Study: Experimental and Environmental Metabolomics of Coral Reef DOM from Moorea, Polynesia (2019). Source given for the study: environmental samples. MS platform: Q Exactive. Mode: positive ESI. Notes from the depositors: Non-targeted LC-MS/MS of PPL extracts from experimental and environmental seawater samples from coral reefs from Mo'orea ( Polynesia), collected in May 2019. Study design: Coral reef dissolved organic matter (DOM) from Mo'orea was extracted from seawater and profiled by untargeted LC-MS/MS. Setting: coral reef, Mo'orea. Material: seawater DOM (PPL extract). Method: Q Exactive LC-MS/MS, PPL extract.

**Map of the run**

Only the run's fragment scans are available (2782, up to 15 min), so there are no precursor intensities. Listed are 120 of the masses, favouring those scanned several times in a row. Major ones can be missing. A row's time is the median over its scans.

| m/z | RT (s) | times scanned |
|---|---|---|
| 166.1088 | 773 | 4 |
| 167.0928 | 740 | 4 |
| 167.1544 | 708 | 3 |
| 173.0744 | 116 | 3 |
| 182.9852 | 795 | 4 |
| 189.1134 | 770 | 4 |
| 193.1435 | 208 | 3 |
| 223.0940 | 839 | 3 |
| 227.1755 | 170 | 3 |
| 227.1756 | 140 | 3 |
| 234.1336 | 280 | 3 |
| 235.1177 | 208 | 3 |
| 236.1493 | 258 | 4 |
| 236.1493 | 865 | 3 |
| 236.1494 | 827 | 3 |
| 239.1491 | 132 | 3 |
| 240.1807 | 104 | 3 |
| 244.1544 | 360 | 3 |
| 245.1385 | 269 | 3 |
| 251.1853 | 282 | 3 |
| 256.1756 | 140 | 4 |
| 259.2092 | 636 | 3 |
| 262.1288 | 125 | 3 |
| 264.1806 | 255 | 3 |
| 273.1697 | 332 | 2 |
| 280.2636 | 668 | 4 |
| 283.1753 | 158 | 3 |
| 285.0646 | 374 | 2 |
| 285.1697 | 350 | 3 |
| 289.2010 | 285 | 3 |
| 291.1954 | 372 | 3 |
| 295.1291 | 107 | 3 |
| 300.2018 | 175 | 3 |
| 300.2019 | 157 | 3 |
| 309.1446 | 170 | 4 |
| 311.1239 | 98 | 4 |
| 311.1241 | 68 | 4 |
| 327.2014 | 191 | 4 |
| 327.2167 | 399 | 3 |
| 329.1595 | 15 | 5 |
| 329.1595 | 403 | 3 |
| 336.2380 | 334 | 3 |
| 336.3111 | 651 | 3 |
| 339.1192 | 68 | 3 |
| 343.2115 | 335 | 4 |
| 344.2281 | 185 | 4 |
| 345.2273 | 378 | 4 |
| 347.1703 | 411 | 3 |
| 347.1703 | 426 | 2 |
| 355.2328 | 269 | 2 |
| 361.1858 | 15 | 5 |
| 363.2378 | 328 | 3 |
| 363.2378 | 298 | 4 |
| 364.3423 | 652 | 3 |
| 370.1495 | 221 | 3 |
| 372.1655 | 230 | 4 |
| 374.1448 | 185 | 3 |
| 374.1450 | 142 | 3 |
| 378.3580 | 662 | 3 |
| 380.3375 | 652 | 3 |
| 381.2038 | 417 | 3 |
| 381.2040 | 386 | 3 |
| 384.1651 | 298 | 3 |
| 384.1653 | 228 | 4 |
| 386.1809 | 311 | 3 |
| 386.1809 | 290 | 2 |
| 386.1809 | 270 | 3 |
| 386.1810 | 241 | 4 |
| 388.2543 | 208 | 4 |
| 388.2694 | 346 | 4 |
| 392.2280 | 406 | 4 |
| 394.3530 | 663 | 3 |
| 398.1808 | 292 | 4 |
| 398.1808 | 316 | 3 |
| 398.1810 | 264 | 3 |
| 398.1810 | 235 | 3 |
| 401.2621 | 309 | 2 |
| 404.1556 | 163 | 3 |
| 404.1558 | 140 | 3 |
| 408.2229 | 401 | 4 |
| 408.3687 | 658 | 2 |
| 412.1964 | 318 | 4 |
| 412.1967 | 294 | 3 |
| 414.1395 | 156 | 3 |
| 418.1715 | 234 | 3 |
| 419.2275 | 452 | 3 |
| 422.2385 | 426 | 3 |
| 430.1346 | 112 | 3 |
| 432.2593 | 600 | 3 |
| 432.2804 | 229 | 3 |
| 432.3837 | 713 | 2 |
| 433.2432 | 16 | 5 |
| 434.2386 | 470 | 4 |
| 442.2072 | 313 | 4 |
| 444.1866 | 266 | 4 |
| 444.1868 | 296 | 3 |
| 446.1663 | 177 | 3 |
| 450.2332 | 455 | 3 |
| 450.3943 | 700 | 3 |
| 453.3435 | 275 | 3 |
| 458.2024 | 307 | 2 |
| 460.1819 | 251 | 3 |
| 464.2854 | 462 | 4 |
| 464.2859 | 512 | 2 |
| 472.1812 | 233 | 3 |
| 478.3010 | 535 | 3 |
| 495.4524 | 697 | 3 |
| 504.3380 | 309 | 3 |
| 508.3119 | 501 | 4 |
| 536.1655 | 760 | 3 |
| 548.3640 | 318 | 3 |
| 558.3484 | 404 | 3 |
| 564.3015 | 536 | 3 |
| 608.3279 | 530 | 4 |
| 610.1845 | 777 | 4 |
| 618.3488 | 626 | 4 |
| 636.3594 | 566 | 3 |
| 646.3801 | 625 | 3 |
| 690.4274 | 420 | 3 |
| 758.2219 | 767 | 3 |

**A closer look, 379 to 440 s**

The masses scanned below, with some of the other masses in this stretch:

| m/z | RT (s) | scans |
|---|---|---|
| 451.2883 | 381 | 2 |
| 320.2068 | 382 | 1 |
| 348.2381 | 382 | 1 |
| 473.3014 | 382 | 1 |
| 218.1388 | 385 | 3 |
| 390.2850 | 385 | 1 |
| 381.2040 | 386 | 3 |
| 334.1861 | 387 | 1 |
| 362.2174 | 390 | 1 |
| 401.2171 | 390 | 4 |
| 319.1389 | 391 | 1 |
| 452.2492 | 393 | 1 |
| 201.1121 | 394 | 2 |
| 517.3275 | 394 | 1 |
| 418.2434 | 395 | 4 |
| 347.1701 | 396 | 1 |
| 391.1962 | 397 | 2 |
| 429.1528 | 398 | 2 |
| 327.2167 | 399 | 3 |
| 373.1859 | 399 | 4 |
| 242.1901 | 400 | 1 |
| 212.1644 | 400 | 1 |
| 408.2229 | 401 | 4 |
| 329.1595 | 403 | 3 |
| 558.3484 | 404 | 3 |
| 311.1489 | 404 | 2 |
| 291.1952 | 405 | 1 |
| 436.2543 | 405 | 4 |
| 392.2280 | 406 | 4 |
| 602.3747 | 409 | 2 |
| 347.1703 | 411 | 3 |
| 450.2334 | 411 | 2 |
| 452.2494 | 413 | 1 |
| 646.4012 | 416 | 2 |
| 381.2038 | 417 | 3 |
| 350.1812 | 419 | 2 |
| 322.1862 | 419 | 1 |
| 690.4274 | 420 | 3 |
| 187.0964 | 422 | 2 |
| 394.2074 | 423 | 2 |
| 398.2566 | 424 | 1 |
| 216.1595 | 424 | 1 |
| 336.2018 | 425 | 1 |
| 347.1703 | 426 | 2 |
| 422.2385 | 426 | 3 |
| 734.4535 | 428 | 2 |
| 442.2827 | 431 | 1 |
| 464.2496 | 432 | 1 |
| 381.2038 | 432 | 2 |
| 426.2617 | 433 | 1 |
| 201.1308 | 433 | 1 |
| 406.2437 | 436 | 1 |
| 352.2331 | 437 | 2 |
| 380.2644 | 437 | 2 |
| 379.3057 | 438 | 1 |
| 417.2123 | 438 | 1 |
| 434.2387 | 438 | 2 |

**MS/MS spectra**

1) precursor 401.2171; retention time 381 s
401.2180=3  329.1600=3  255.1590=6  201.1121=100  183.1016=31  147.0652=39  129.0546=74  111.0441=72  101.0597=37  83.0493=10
Composition C20H33O8+; not identified further. Class: Carboxylic acids and derivatives.
Fragment ions: m/z 401.2180 C20H33O8+ precursor; m/z 255.1590 C14H23O4+; m/z 201.1121 C10H17O4+; m/z 183.1016 C10H15O3+; m/z 147.0652 C6H11O4+; m/z 111.0441 C6H7O2+; m/z 101.0597 C5H9O2+; m/z 83.0493 C5H7O+

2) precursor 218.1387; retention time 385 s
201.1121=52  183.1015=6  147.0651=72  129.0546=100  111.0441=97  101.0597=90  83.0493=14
Composition C10H20NO4+; not identified further.
Fragment ions: m/z 201.1121 C10H17O4+ (NH3 lost); m/z 183.1015 C10H15O3+ (H2O + NH3 lost); m/z 147.0651 C6H11O4+ (C4H9N lost); m/z 111.0441 C6H7O2+; m/z 101.0597 C5H9O2+; m/z 83.0493 C5H7O+

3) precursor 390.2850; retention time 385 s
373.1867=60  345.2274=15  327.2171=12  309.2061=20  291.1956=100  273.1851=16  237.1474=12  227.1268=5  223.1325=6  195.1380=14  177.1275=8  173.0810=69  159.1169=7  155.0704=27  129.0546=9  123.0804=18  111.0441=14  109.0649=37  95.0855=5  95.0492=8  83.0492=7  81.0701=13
C20H40NO6+; most likely C20H36O6 as [M+NH4]+. No structure assigned.
Fragment ions: m/z 345.2274 C18H33O6+ (C2H7N lost); m/z 327.2171 C18H31O5+; m/z 309.2061 C18H29O4+; m/z 291.1956 C18H27O3+; m/z 273.1851 C18H25O2+; m/z 195.1380 C12H19O2+; m/z 177.1275 C12H17O+; m/z 173.0810 C8H13O4+; m/z 159.1169 C12H15+; m/z 155.0704 C8H11O3+; m/z 123.0804 C8H11O+; m/z 111.0441 C6H7O2+; m/z 109.0649 C7H9O+; m/z 95.0855 C7H11+; m/z 95.0492 C6H7O+; m/z 83.0492 C5H7O+; m/z 81.0701 C6H9+

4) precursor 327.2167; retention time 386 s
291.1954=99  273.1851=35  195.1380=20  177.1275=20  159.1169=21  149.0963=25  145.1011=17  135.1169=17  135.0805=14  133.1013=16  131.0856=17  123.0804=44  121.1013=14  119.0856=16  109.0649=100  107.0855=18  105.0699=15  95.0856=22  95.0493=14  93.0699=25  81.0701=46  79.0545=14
Composition C18H31O5+; not identified further.
Fragment ions: m/z 291.1954 C18H27O3+ (2 H2O lost); m/z 273.1851 C18H25O2+ (3 H2O lost); m/z 195.1380 C12H19O2+; m/z 177.1275 C12H17O+; m/z 159.1169 C12H15+; m/z 149.0963 C10H13O+; m/z 145.1011 C11H13+; m/z 135.1169 C10H15+; m/z 135.0805 C9H11O+; m/z 133.1013 C10H13+; m/z 131.0856 C10H11+; m/z 123.0804 C8H11O+; m/z 121.1013 C9H13+; m/z 119.0856 C9H11+; m/z 109.0649 C7H9O+; m/z 107.0855 C8H11+; m/z 105.0699 C8H9+; m/z 95.0856 C7H11+; m/z 95.0493 C6H7O+; m/z 93.0699 C7H9+; m/z 81.0701 C6H9+; m/z 79.0545 C6H7+

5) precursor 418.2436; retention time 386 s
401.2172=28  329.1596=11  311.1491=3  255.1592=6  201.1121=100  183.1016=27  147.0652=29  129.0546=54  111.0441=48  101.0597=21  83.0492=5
Formula C20H32O8, ion [M+NH4]+. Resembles (AA-BD)2 cylic (O=C1CCCCC(=O)OCCCCOC(=O)CCCCC(=O)OCCCCO1) but not peak for peak; possibly an isomer.
Fragment ions: m/z 401.2172 C20H33O8+ (NH3 lost); m/z 255.1592 C14H23O4+; m/z 201.1121 C10H17O4+; m/z 183.1016 C10H15O3+; m/z 147.0652 C6H11O4+; m/z 111.0441 C6H7O2+; m/z 101.0597 C5H9O2+; m/z 83.0492 C5H7O+

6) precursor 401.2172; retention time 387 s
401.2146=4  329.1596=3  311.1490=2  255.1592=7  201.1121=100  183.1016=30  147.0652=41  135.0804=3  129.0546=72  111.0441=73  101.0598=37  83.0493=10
Composition C20H33O8+; not identified further.
Fragment ions: m/z 401.2146 C20H33O8+ precursor; m/z 255.1592 C14H23O4+; m/z 201.1121 C10H17O4+; m/z 183.1016 C10H15O3+; m/z 147.0652 C6H11O4+; m/z 111.0441 C6H7O2+; m/z 101.0598 C5H9O2+; m/z 83.0493 C5H7O+

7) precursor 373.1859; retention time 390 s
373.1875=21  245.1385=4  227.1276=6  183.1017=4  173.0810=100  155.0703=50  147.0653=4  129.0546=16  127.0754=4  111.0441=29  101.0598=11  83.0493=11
Composition C18H29O8+; not identified further.
Fragment ions: m/z 373.1875 C18H29O8+ precursor; m/z 245.1385 C12H21O5+; m/z 227.1276 C12H19O4+; m/z 173.0810 C8H13O4+; m/z 155.0703 C8H11O3+; m/z 147.0653 C6H11O4+; m/z 111.0441 C6H7O2+; m/z 101.0598 C5H9O2+; m/z 83.0493 C5H7O+

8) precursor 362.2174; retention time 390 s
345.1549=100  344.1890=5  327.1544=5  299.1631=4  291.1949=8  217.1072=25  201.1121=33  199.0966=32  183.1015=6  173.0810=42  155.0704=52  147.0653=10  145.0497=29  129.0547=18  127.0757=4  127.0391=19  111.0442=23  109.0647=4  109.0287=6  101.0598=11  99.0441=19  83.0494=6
Tentative composition C17H32NO7+. A better scan would help confirm this.
Fragment ions: m/z 217.1072 C10H17O5+; m/z 201.1121 C10H17O4+; m/z 199.0966 C10H15O4+; m/z 183.1015 C10H15O3+; m/z 173.0810 C8H13O4+; m/z 155.0704 C8H11O3+; m/z 147.0653 C6H11O4+; m/z 145.0497 C6H9O4+; m/z 127.0757 C7H11O2+; m/z 127.0391 C6H7O3+; m/z 111.0442 C6H7O2+; m/z 109.0287 C6H5O2+; m/z 101.0598 C5H9O2+; m/z 99.0441 C5H7O2+; m/z 83.0494 C5H7O+

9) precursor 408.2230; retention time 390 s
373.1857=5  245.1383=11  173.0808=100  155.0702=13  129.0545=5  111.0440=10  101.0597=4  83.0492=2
C18H34NO9+; most likely C18H30O9 as [M+NH4]+. No structure assigned.
Fragment ions: m/z 373.1857 C18H29O8+ (H2O + NH3 lost); m/z 245.1383 C12H21O5+; m/z 173.0808 C8H13O4+; m/z 155.0702 C8H11O3+; m/z 111.0440 C6H7O2+; m/z 101.0597 C5H9O2+

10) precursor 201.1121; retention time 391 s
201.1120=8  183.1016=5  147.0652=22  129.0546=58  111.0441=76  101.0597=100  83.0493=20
Composition C10H17O4+; not identified further. May be an in-source fragment.
Fragment ions: m/z 201.1120 C10H17O4+ precursor; m/z 183.1016 C10H15O3+ (H2O lost); m/z 147.0652 C6H11O4+ (C4H6 lost); m/z 111.0441 C6H7O2+ (C4H10O2 lost); m/z 101.0597 C5H9O2+; m/z 83.0493 C5H7O+

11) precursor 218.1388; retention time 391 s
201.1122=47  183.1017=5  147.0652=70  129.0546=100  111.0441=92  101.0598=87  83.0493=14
Composition C10H20NO4+; not identified further.
Fragment ions: m/z 201.1122 C10H17O4+ (NH3 lost); m/z 183.1017 C10H15O3+ (H2O + NH3 lost); m/z 147.0652 C6H11O4+ (C4H9N lost); m/z 111.0441 C6H7O2+; m/z 101.0598 C5H9O2+; m/z 83.0493 C5H7O+

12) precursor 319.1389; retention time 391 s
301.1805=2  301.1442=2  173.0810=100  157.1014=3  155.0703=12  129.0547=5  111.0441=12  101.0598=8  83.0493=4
Tentatively 6-[2-(5-carboxypentanoyloxy)ethoxy]-6-oxohexanoic acid, O=C(O)CCCCC(=O)OCCOC(=O)CCCCC(=O)O or a related isomer (C14H22O8, [M+H]+).
Chance of each structure for C14H22O8 [M+H]+: 6-[2-(5-carboxypentanoyloxy)ethoxy]-6-oxohexanoic acid, O=C(O)CCCCC(=O)OCCOC(=O)CCCCC(=O)O 14%; other 86%
Fragment ions: m/z 173.0810 C8H13O4+; m/z 155.0703 C8H11O3+; m/z 111.0441 C6H7O2+; m/z 101.0598 C5H9O2+

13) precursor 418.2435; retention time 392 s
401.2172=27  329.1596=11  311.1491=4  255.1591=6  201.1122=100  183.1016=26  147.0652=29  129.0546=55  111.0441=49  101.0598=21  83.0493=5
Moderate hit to (AA-BD)2 cylic, O=C1CCCCC(=O)OCCCCOC(=O)CCCCC(=O)OCCCCO1; C20H32O8 as [M+NH4]+. The formula is firmer than the structure.
Fragment ions: m/z 401.2172 C20H33O8+ (NH3 lost); m/z 255.1591 C14H23O4+; m/z 201.1122 C10H17O4+; m/z 183.1016 C10H15O3+; m/z 147.0652 C6H11O4+; m/z 111.0441 C6H7O2+; m/z 101.0598 C5H9O2+; m/z 83.0493 C5H7O+

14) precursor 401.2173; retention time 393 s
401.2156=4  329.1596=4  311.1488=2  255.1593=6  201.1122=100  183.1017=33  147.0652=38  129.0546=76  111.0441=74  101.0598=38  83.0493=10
Composition C20H33O8+; not identified further.
Fragment ions: m/z 401.2156 C20H33O8+ precursor; m/z 255.1593 C14H23O4+; m/z 201.1122 C10H17O4+; m/z 183.1017 C10H15O3+; m/z 147.0652 C6H11O4+; m/z 111.0441 C6H7O2+; m/z 101.0598 C5H9O2+; m/z 83.0493 C5H7O+

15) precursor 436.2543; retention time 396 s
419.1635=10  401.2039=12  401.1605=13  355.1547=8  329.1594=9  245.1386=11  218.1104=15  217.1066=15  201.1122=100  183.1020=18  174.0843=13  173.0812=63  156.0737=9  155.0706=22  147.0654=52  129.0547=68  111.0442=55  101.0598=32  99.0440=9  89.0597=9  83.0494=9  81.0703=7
C20H38NO9+; most likely C20H34O9 as [M+NH4]+. No structure assigned.
Fragment ions: m/z 245.1386 C12H21O5+; m/z 217.1066 C10H17O5+; m/z 201.1122 C10H17O4+; m/z 183.1020 C10H15O3+; m/z 173.0812 C8H13O4+; m/z 155.0706 C8H11O3+; m/z 147.0654 C6H11O4+; m/z 111.0442 C6H7O2+; m/z 101.0598 C5H9O2+; m/z 99.0440 C5H7O2+; m/z 89.0597 C4H9O2+; m/z 83.0494 C5H7O+; m/z 81.0703 C6H9+

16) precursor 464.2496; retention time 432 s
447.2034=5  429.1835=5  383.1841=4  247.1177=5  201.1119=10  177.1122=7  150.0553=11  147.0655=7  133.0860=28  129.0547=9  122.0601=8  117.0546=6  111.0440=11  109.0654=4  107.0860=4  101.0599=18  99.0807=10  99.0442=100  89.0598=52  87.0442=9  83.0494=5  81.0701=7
Tentative composition C21H38NO10+.
Fragment ions: m/z 247.1177 C11H19O6+; m/z 201.1119 C10H17O4+; m/z 177.1122 C8H17O4+; m/z 150.0553 C8H8NO2+; m/z 147.0655 C6H11O4+; m/z 133.0860 C6H13O3+; m/z 122.0601 C7H8NO+; m/z 117.0546 C5H9O3+; m/z 111.0440 C6H7O2+; m/z 101.0599 C5H9O2+; m/z 99.0807 C6H11O+; m/z 99.0442 C5H7O2+; m/z 89.0598 C4H9O2+; m/z 87.0442 C4H7O2+; m/z 83.0494 C5H7O+; m/z 81.0701 C6H9+

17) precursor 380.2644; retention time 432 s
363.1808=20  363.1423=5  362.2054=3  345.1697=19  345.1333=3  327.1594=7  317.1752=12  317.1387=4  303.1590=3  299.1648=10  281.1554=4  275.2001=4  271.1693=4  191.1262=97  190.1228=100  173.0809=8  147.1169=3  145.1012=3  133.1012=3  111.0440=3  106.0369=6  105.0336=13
Composition C18H38NO7+; not identified further. A better scan would help confirm this.

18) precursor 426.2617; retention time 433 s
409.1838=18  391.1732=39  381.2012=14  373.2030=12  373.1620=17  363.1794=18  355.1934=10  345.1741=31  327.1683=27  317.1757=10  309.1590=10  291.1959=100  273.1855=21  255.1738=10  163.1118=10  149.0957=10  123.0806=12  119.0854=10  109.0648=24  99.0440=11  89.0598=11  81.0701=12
By mass alone: 163.1118 C11H15O+, 123.0806 C8H11O+, 119.0854 C9H11+, 109.0648 C7H9O+, 99.0440 C5H7O2+, 89.0598 C4H9O2+, 81.0701 C6H9+.

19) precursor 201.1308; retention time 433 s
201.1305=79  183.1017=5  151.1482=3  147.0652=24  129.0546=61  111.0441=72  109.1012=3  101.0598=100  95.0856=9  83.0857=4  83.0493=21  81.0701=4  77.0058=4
Composition C11H21OS+; not identified further. A better scan would help confirm this. Much of the strong signal is not assigned to this ion.

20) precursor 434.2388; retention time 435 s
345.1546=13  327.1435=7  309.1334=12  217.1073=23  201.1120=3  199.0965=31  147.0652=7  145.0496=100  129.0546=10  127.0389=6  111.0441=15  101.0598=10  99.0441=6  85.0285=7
C20H36NO9+; most likely C20H32O9 as [M+NH4]+. No structure assigned.
Fragment ions: m/z 345.1546 C16H25O8+ (C4H11NO lost); m/z 217.1073 C10H17O5+; m/z 199.0965 C10H15O4+; m/z 147.0652 C6H11O4+; m/z 145.0496 C6H9O4+; m/z 127.0389 C6H7O3+; m/z 111.0441 C6H7O2+; m/z 101.0598 C5H9O2+; m/z 99.0441 C5H7O2+; m/z 85.0285 C4H5O2+

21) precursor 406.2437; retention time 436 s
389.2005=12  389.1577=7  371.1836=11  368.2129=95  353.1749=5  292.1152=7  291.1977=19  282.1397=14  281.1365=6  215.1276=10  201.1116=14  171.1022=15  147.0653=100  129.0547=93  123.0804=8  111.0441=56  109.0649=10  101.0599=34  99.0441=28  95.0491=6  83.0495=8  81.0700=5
Tentative composition C19H36NO8+.
Fragment ions: m/z 215.1276 C11H19O4+; m/z 201.1116 C10H17O4+; m/z 171.1022 C9H15O3+; m/z 147.0653 C6H11O4+; m/z 123.0804 C8H11O+; m/z 111.0441 C6H7O2+; m/z 109.0649 C7H9O+; m/z 101.0599 C5H9O2+; m/z 99.0441 C5H7O2+; m/z 95.0491 C6H7O+; m/z 83.0495 C5H7O+; m/z 81.0700 C6H9+

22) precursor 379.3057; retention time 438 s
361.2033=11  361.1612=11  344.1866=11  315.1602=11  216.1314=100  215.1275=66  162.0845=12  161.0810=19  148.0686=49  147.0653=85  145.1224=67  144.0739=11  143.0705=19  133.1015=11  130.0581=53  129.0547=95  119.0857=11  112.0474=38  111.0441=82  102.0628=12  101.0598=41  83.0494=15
Tentative composition C20H43O6+. The call may need more than this one scan.
Fragment ions: m/z 161.0810 C7H13O4+; m/z 147.0653 C6H11O4+; m/z 145.1224 C8H17O2+; m/z 143.0705 C7H11O3+; m/z 133.1015 C10H13+; m/z 119.0857 C9H11+; m/z 111.0441 C6H7O2+; m/z 101.0598 C5H9O2+; m/z 83.0494 C5H7O+

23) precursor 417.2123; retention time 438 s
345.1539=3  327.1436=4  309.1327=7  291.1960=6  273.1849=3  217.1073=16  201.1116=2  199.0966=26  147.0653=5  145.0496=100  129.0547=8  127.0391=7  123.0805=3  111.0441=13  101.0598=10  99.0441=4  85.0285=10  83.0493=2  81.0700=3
Elutes with scan 20, and the two masses fit one molecule, C20H32O9, as [M+NH4]+ there and [M+H]+ here. The ion is then C20H33O9+.
Fragment ions: m/z 291.1960 C18H27O3+; m/z 217.1073 C10H17O5+; m/z 199.0966 C10H15O4+; m/z 147.0653 C6H11O4+; m/z 145.0496 C6H9O4+; m/z 127.0391 C6H7O3+; m/z 111.0441 C6H7O2+; m/z 101.0598 C5H9O2+; m/z 85.0285 C4H5O2+

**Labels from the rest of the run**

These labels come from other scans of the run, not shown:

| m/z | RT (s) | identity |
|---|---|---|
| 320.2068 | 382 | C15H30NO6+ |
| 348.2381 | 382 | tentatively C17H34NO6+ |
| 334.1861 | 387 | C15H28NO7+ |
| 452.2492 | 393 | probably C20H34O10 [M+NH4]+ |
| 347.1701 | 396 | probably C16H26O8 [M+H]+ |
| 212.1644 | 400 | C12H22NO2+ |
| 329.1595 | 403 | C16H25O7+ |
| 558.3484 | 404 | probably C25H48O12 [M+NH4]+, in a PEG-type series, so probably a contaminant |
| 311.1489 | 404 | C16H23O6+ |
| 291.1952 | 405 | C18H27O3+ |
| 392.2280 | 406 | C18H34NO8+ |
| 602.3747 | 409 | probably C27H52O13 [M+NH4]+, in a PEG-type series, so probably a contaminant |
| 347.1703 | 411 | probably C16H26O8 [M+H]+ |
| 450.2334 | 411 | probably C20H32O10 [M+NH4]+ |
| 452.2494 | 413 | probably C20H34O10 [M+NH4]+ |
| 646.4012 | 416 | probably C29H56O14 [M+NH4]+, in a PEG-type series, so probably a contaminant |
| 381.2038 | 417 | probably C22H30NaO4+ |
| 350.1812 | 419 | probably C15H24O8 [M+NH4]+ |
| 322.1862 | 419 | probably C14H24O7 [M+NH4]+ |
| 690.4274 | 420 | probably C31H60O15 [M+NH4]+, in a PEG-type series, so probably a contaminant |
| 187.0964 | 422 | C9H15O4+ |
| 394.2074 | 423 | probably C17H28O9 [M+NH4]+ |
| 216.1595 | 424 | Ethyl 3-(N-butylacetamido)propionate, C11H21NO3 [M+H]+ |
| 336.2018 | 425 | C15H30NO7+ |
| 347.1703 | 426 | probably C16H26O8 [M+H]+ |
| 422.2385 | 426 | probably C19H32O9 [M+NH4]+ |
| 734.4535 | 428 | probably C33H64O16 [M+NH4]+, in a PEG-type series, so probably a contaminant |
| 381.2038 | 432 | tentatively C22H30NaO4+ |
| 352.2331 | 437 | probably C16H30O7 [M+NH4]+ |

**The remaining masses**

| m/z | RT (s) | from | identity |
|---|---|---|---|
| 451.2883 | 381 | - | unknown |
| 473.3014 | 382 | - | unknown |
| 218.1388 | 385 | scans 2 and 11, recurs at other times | C10H20NO4+ (perhaps background, or a peak's tail) |
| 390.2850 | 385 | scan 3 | probably C20H36O6 [M+NH4]+ |
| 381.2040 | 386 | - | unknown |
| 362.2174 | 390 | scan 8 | tentatively C17H32NO7+ |
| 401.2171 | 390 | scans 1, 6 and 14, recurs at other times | C20H33O8+ (perhaps background, or a peak's tail) |
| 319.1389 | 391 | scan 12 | tentatively 6-[2-(5-carboxypentanoyloxy)ethoxy]-6-oxohexanoic acid or an isomer, C14H22O8 [M+H]+, usually a lab contaminant |
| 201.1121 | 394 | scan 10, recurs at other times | C10H17O4+ (perhaps background, or a peak's tail) |
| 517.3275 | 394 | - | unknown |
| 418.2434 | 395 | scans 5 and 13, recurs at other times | tentatively (AA-BD)2 cylic or an isomer, C20H32O8 [M+NH4]+, usually a lab contaminant (perhaps background, or a peak's tail) |
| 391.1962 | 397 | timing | probably [M+H]+ of the molecule that gives 408.2229 (C18H30O9) |
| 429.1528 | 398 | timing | probably [M+K]+ of the molecule that gives 408.2229 (C18H30O9) |
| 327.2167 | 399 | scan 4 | C18H31O5+ |
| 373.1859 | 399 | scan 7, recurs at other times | C18H29O8+ (perhaps background, or a peak's tail) |
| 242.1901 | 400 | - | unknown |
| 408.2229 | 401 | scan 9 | probably C18H30O9 [M+NH4]+ |
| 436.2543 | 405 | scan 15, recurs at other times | probably C20H34O9 [M+NH4]+ (perhaps background, or a peak's tail) |
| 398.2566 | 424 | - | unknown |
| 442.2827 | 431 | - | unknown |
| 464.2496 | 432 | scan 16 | tentatively C21H38NO10+ |
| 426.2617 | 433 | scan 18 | unknown |
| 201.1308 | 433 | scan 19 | probably C11H21OS+ (the spectrum may be mixed) |
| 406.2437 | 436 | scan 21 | tentatively C19H36NO8+ |
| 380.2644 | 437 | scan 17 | probably C18H38NO7+ |
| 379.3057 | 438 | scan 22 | tentatively C20H43O6+ |
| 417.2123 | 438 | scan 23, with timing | probably [M+H]+ of the molecule that gives 434.2387 (C20H32O9) |
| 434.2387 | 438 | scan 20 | probably C20H32O9 [M+NH4]+ |

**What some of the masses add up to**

- At 401 s, 3 masses probably come from one molecule, C18H30O9: 408.2229 [M+NH4]+, 391.1962 [M+H]+ and 429.1528 [M+K]+.
- At 438 s, 2 masses probably come from one molecule, C20H32O9: 434.2387 [M+NH4]+ and 417.2123 [M+H]+.